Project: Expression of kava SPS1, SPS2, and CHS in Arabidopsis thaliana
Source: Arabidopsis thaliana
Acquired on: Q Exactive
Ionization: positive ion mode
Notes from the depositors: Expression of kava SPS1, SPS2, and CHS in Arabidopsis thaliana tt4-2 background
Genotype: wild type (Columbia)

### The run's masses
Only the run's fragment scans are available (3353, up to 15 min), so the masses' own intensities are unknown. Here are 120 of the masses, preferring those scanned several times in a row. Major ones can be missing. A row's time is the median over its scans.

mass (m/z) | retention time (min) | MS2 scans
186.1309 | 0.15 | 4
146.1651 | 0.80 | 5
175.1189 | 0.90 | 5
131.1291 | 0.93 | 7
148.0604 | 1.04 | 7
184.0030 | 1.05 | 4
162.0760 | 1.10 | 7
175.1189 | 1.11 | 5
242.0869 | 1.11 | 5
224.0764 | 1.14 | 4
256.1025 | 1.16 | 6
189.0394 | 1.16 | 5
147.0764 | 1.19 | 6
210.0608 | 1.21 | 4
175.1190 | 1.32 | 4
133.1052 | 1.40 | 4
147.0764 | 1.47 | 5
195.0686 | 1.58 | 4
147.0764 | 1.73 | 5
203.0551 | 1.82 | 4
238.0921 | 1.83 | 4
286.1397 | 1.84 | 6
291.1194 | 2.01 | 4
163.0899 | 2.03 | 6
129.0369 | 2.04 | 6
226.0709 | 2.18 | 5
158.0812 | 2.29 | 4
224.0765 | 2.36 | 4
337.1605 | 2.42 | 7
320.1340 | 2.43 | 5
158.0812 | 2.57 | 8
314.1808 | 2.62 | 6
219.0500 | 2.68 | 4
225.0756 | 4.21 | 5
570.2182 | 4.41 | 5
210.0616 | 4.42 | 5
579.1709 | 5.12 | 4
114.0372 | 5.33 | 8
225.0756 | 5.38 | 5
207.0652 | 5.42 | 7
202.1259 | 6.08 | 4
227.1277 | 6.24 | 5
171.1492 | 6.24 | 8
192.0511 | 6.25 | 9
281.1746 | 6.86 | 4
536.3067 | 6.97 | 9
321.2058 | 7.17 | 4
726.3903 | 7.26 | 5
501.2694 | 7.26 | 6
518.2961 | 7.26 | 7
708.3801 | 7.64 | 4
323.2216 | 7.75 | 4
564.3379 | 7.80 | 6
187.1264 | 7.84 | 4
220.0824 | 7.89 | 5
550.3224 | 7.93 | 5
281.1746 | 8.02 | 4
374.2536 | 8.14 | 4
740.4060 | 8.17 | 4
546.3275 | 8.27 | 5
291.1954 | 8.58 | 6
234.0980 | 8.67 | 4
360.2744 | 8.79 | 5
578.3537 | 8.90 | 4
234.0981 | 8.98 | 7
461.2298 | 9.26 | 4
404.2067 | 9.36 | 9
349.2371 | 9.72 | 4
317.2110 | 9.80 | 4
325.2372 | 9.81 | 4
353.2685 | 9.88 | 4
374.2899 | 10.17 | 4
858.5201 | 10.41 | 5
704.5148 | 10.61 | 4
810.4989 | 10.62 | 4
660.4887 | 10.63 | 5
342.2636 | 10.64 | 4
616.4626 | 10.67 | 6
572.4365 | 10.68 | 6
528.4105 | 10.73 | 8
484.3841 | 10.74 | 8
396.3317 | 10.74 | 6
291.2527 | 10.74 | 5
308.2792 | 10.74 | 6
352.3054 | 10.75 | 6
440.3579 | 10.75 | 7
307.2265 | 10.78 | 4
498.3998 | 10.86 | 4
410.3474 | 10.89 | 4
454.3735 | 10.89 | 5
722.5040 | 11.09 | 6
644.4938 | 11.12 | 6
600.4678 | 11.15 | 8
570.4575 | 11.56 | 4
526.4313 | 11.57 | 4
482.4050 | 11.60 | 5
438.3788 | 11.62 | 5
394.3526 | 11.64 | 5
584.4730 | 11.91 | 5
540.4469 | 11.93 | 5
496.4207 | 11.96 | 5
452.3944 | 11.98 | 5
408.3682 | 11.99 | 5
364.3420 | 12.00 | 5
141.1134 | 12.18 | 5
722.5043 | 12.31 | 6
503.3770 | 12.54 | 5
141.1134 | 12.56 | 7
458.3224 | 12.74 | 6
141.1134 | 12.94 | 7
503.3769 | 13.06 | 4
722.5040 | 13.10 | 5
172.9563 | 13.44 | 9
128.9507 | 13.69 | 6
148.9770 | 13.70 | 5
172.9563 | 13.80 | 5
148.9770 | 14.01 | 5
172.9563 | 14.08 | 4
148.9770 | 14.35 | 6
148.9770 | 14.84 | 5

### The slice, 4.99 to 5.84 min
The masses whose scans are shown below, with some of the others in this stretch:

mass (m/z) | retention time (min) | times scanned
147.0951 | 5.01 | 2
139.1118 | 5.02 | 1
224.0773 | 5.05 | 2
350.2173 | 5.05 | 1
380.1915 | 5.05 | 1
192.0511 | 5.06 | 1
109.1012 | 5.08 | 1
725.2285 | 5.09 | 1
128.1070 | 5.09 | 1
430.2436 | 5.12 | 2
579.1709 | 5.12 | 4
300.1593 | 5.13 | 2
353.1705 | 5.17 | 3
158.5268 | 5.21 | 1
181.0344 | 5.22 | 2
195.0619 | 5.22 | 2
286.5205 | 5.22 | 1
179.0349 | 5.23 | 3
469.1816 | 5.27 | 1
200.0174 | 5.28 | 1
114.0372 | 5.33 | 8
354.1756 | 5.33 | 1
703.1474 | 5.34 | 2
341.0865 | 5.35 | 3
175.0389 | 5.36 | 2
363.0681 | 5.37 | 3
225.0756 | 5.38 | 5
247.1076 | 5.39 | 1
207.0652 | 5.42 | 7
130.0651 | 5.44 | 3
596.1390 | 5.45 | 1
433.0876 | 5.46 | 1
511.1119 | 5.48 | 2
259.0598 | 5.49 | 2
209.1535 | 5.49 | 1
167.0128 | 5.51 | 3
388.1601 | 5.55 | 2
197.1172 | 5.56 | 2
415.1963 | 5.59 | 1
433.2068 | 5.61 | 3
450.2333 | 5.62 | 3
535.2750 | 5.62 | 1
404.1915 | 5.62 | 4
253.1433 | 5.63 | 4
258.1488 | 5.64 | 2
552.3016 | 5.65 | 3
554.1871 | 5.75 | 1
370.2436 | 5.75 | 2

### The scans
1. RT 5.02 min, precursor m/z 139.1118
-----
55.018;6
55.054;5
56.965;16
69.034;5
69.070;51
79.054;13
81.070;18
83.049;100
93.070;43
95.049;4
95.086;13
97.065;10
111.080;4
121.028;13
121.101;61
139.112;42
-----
Composition C9H15O+; not identified further.
Possible structures for C9H14O [M+H]+ (probability):
- 2,4-Nonadienal, CCCCC=CC=CC=O (0.09)
- Isophorone, CC1=CC(=O)CC(C)(C)C1 (0.09)
- CC(C)C1C=CC(=O)CC1 (0.04)
- something else (0.78)
Peaks:
- m/z 55.018 C3H3O+
- m/z 55.054 C4H7+
- m/z 69.034 C4H5O+
- m/z 69.070 C5H9+
- m/z 79.054 C6H7+
- m/z 81.070 C6H9+
- m/z 83.049 C5H7O+
- m/z 93.070 C7H9+
- m/z 95.086 C7H11+
- m/z 97.065 C6H9O+
- m/z 121.101 C9H13+
- m/z 139.112 C9H15O+ precursor

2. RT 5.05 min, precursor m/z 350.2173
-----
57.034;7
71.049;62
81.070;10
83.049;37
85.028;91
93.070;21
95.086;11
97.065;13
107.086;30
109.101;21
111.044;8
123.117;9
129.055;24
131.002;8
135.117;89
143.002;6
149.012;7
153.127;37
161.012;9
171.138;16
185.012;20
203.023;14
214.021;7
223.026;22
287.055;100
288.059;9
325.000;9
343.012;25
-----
C16H32NO7+; most likely C16H28O7 as [M+NH4]+. No structure assigned.
Peaks:
- m/z 57.034 C3H5O+
- m/z 71.049 C4H7O+
- m/z 81.070 C6H9+
- m/z 83.049 C5H7O+
- m/z 85.028 C4H5O2+
- m/z 93.070 C7H9+
- m/z 95.086 C7H11+
- m/z 97.065 C6H9O+
- m/z 107.086 C8H11+
- m/z 109.101 C8H13+
- m/z 111.044 C6H7O2+
- m/z 123.117 C9H15+
- m/z 129.055 C6H9O3+
- m/z 135.117 C10H15+
- m/z 153.127 C10H17O+
- m/z 171.138 C10H19O2+

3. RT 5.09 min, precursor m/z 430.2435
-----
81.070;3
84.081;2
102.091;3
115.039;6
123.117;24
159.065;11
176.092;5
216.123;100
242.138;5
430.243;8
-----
Composition C21H36NO8+; not identified further.
Peaks:
- m/z 115.039 C5H7O3+
- m/z 123.117 C9H15+
- m/z 159.065 C7H11O4+
- m/z 176.092 C7H14NO4+
- m/z 216.123 C10H18NO4+
- m/z 242.138 C12H20NO4+
- m/z 430.243 C21H36NO8+ precursor

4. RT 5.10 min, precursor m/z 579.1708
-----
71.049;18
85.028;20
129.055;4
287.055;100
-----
Neutral formula C27H30O14 ([M+H]+); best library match Kaempferitrin, SMILES CC1OC(Oc2cc(O)c3c(=O)c(OC4OC(C)C(O)C(O)C4O)c(-c4ccc(O)cc4)oc3c2)C(O)C(O)C1O. Isomers are not excluded.
Peaks:
- m/z 71.049 C4H7O+
- m/z 85.028 C4H5O2+
- m/z 129.055 C6H9O3+
- m/z 287.055 C15H11O6+

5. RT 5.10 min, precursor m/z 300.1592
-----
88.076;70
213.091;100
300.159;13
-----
C18H22NO3+; most likely C18H21NO3 as [M+H]+. No structure assigned.
Peaks:
- m/z 88.076 C4H10NO+
- m/z 213.091 C14H13O2+
- m/z 300.159 C18H22NO3+ precursor

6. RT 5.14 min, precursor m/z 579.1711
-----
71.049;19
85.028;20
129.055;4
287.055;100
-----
[M+H]+, C27H30O14, CC1OC(Oc2cc(O)c3c(=O)c(OC4OC(C)C(O)C(O)C4O)c(-c4ccc(O)cc4)oc3c2)C(O)C(O)C1O, Kaempferitrin [level 2] Regioisomers cannot be ruled out by MS2.
Peaks:
- m/z 71.049 C4H7O+
- m/z 85.028 C4H5O2+
- m/z 129.055 C6H9O3+
- m/z 287.055 C15H11O6+

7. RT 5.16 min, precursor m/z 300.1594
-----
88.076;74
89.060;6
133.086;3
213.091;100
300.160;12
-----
C18H22NO3+; most likely C18H21NO3 as [M+H]+. No structure assigned.
Peaks:
- m/z 88.076 C4H10NO+
- m/z 213.091 C14H13O2+
- m/z 300.160 C18H22NO3+ precursor

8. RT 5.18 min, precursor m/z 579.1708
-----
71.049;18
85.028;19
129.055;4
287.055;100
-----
C27H30O14, seen as [M+H]+. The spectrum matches Kaempferitrin, CC1OC(Oc2cc(O)c3c(=O)c(OC4OC(C)C(O)C(O)C4O)c(-c4ccc(O)cc4)oc3c2)C(O)C(O)C1O (MSI level 2). Stereochemistry is not determined.
Peaks:
- m/z 71.049 C4H7O+
- m/z 85.028 C4H5O2+
- m/z 129.055 C6H9O3+
- m/z 287.055 C15H11O6+

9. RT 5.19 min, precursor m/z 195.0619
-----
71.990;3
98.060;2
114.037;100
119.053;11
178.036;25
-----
Ion formula probably C6H15N2OS2+.
Possible structures for C6H11NOS2 [M+NH4]+ (probability):
- sulforaphane, C[S+]([O-])CCCCN=C=S (0.36)
- something else (0.64)
Peaks:
- m/z 114.037 C5H8NS+
- m/z 119.053 C5H11OS+
- m/z 178.036 C6H12NOS2+

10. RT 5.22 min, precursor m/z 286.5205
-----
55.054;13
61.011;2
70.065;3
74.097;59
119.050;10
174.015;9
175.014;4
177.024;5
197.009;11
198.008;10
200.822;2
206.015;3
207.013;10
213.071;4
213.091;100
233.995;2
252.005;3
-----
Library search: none. No confident formula. Low-mass fragments fit 74.097 C4H12N+, 55.054 C4H7+.

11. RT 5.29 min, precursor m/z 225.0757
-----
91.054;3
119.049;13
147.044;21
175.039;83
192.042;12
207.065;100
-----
C11H12O5, seen as [M+H]+. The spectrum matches Sinapic acid, COc1cc(C=CC(=O)O)cc(OC)c1O (MSI level 2).
Peaks:
- m/z 91.054 C7H7+ benzyl/tropylium
- m/z 119.049 C8H7O+
- m/z 147.044 C9H7O2+ coumaroyl acylium
- m/z 175.039 C10H7O3+
- m/z 192.042 C10H8O4+•
- m/z 207.065 C11H11O4+

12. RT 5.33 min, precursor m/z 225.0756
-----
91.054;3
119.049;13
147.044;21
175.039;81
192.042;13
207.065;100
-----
C11H12O5, seen as [M+H]+. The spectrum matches Sinapic acid, COc1cc(C=CC(=O)O)cc(OC)c1O (MSI level 2).
Peaks:
- m/z 91.054 C7H7+ benzyl/tropylium
- m/z 119.049 C8H7O+
- m/z 147.044 C9H7O2+ coumaroyl acylium
- m/z 175.039 C10H7O3+
- m/z 192.042 C10H8O4+•
- m/z 207.065 C11H11O4+

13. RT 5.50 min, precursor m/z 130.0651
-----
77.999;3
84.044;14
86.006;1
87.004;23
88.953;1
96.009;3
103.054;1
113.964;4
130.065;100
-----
Ion formula probably C9H8N+.

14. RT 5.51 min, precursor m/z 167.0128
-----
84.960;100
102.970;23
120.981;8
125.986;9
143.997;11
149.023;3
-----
Likely inorganic or metal-containing ion.

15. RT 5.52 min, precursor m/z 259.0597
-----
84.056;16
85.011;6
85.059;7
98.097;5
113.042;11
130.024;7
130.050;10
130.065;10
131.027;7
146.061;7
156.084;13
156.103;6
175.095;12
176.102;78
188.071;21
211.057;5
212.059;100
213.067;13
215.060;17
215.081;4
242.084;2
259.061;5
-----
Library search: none. No confident formula. Low-mass fragments fit 130.050 C5H8NO3+, 84.056 C3H6N3+.

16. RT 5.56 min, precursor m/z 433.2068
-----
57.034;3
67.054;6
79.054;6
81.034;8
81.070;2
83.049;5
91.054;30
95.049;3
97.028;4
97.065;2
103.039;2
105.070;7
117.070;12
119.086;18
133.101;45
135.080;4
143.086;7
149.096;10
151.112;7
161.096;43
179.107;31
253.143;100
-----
C20H33O10+; most likely C20H32O10 as [M+H]+. No structure assigned.
Peaks:
- m/z 67.054 C5H7+
- m/z 79.054 C6H7+
- m/z 81.034 C5H5O+
- m/z 83.049 C5H7O+
- m/z 91.054 C7H7+
- m/z 105.070 C8H9+
- m/z 117.070 C9H9+
- m/z 119.086 C9H11+
- m/z 133.101 C10H13+
- m/z 143.086 C11H11+
- m/z 149.096 C10H13O+
- m/z 151.112 C10H15O+
- m/z 161.096 C11H13O+
- m/z 179.107 C11H15O2+
- m/z 253.143 C14H21O4+

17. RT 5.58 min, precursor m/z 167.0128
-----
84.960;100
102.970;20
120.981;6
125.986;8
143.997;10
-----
Likely inorganic or metal-containing ion.

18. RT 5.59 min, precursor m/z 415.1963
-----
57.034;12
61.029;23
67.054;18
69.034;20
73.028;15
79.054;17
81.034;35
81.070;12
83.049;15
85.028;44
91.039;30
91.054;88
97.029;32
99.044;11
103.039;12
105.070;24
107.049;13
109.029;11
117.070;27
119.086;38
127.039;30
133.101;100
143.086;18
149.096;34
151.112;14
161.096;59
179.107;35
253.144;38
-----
Composition C20H31O9+; not identified further.
Peaks:
- m/z 57.034 C3H5O+
- m/z 61.029 C2H5O2+
- m/z 67.054 C5H7+
- m/z 69.034 C4H5O+
- m/z 73.028 C3H5O2+
- m/z 79.054 C6H7+
- m/z 81.034 C5H5O+
- m/z 81.070 C6H9+
- m/z 83.049 C5H7O+
- m/z 85.028 C4H5O2+
- m/z 91.039 C3H7O3+
- m/z 91.054 C7H7+
- m/z 97.029 C5H5O2+
- m/z 99.044 C5H7O2+
- m/z 103.039 C4H7O3+
- m/z 105.070 C8H9+
- m/z 107.049 C7H7O+
- m/z 109.029 C6H5O2+
- m/z 117.070 C9H9+
- m/z 119.086 C9H11+
- m/z 127.039 C6H7O3+
- m/z 133.101 C10H13+
- m/z 143.086 C11H11+
- m/z 149.096 C10H13O+
- m/z 151.112 C10H15O+
- m/z 161.096 C11H13O+
- m/z 179.107 C11H15O2+
- m/z 253.144 C14H21O4+

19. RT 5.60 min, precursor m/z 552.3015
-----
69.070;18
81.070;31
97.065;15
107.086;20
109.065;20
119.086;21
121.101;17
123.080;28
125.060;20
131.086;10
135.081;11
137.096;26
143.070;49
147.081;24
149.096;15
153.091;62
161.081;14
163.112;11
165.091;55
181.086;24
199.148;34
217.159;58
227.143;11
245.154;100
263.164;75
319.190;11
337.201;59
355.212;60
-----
C25H46NO12+; most likely C25H42O12 as [M+NH4]+. No structure assigned.
Peaks:
- m/z 69.070 C5H9+
- m/z 81.070 C6H9+
- m/z 97.065 C6H9O+
- m/z 107.086 C8H11+
- m/z 109.065 C7H9O+
- m/z 119.086 C9H11+
- m/z 121.101 C9H13+
- m/z 123.080 C8H11O+
- m/z 125.060 C7H9O2+
- m/z 131.086 C10H11+
- m/z 135.081 C9H11O+
- m/z 137.096 C9H13O+
- m/z 143.070 C7H11O3+
- m/z 147.081 C10H11O+
- m/z 149.096 C10H13O+
- m/z 153.091 C9H13O2+
- m/z 161.081 C7H13O4+
- m/z 163.112 C11H15O+
- m/z 165.091 C10H13O2+
- m/z 181.086 C10H13O3+
- m/z 199.148 C15H19+
- m/z 217.159 C15H21O+
- m/z 227.143 C16H19O+
- m/z 245.154 C16H21O2+
- m/z 263.164 C16H23O3+
- m/z 355.212 C19H31O6+

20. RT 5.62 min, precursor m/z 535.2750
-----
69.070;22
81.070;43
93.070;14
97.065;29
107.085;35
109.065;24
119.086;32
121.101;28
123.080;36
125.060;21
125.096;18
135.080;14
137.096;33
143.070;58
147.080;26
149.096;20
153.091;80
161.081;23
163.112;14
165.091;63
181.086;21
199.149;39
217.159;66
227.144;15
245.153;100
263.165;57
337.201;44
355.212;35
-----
Comes out with scan 19, and the two masses fit one molecule, C25H42O12, as [M+NH4]+ there and [M+H]+ here. So this ion is probably C25H43O12+.
Peaks:
- m/z 69.070 C5H9+
- m/z 81.070 C6H9+
- m/z 93.070 C7H9+
- m/z 97.065 C6H9O+
- m/z 107.085 C8H11+
- m/z 109.065 C7H9O+
- m/z 119.086 C9H11+
- m/z 121.101 C9H13+
- m/z 123.080 C8H11O+
- m/z 125.060 C7H9O2+
- m/z 125.096 C8H13O+
- m/z 135.080 C9H11O+
- m/z 137.096 C9H13O+
- m/z 143.070 C7H11O3+
- m/z 147.080 C10H11O+
- m/z 149.096 C10H13O+
- m/z 153.091 C9H13O2+
- m/z 161.081 C7H13O4+
- m/z 163.112 C11H15O+
- m/z 165.091 C10H13O2+
- m/z 181.086 C10H13O3+
- m/z 199.149 C15H19+
- m/z 217.159 C15H21O+
- m/z 227.144 C16H19O+
- m/z 245.153 C16H21O2+
- m/z 263.165 C16H23O3+
- m/z 337.201 C19H29O5+
- m/z 355.212 C19H31O6+

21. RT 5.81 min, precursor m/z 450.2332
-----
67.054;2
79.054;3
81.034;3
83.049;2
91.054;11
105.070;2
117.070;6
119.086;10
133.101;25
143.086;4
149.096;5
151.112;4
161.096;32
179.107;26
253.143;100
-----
This mass peaks at the same time as that of scan 16, and the two masses fit one molecule, C20H32O10, as [M+H]+ there and [M+NH4]+ here. The ion is then C20H36NO10+.
Peaks:
- m/z 91.054 C7H7+
- m/z 117.070 C9H9+
- m/z 119.086 C9H11+
- m/z 133.101 C10H13+
- m/z 149.096 C10H13O+
- m/z 161.096 C11H13O+
- m/z 179.107 C11H15O2+
- m/z 253.143 C14H21O4+

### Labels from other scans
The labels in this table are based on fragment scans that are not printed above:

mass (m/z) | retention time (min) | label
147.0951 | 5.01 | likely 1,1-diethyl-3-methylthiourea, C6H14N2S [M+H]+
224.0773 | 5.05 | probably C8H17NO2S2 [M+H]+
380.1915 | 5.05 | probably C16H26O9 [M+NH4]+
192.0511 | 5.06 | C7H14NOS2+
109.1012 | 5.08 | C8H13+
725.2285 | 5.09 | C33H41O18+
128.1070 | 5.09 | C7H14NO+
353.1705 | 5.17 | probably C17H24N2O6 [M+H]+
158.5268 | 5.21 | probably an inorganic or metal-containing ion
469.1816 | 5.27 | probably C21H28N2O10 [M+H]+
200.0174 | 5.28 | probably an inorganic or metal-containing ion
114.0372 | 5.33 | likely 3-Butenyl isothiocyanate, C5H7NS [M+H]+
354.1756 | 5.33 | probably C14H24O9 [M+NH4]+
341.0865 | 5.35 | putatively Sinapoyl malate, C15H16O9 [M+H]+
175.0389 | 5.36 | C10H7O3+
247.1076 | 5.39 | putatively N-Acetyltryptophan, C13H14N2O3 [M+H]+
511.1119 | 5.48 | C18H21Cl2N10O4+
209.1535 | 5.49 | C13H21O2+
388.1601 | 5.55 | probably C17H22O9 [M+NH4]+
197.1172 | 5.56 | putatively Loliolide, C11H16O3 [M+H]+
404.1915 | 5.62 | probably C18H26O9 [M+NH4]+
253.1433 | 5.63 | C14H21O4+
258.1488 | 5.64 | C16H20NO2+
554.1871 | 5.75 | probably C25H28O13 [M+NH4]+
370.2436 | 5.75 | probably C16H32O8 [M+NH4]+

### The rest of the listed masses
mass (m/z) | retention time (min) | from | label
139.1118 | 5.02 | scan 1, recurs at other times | C9H15O+ (perhaps background, or a peak's tail)
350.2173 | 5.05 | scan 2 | probably C16H28O7 [M+NH4]+
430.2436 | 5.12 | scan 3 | C21H36NO8+
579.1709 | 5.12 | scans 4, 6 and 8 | putatively Kaempferitrin or an isomer, C27H30O14 [M+H]+
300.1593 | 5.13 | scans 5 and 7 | probably C18H21NO3 [M+H]+
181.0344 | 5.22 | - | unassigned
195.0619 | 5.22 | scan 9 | tentatively C6H15N2OS2+
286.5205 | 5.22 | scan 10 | unassigned
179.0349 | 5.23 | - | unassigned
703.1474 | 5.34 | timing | probably [2M+Na]+ of the molecule that gives 341.0865 (putatively Sinapoyl malate)
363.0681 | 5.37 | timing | probably [M+Na]+ of the molecule that gives 341.0865 (putatively Sinapoyl malate)
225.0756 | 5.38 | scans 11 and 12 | putatively Sinapic acid, C11H12O5 [M+H]+
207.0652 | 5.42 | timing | probably [M+H-H2O]+ of the molecule that gives 225.0756 (putatively Sinapic acid)
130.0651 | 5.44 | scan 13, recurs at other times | tentatively C9H8N+ (perhaps background, or a peak's tail)
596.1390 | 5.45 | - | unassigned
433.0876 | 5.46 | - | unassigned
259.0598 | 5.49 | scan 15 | unassigned
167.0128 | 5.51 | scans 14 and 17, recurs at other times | probably an inorganic or metal-containing ion (perhaps background, or a peak's tail)
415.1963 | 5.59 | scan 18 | C20H31O9+
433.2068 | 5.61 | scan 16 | probably C20H32O10 [M+H]+
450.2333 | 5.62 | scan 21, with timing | probably [M+NH4]+ of the molecule that gives 433.2068 (C20H32O10)
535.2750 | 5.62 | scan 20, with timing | probably [M+H]+ of the molecule that gives 552.3016 (C25H42O12)
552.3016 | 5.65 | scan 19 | probably C25H42O12 [M+NH4]+

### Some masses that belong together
- At 5.35 min, 3 masses probably come from one molecule, putatively Sinapoyl malate (C15H16O9): 341.0865 [M+H]+, 363.0681 [M+Na]+ and 703.1474 [2M+Na]+.
- At 5.38 min, 2 masses probably come from one molecule, putatively Sinapic acid (C11H12O5): 225.0756 [M+H]+ and 207.0652 [M+H-H2O]+.
- At 5.61 min, 2 masses probably come from one molecule, C20H32O10: 433.2068 [M+H]+ and 450.2333 [M+NH4]+.
- At 5.65 min, 2 masses probably come from one molecule, C25H42O12: 552.3016 [M+NH4]+ and 535.2750 [M+H]+.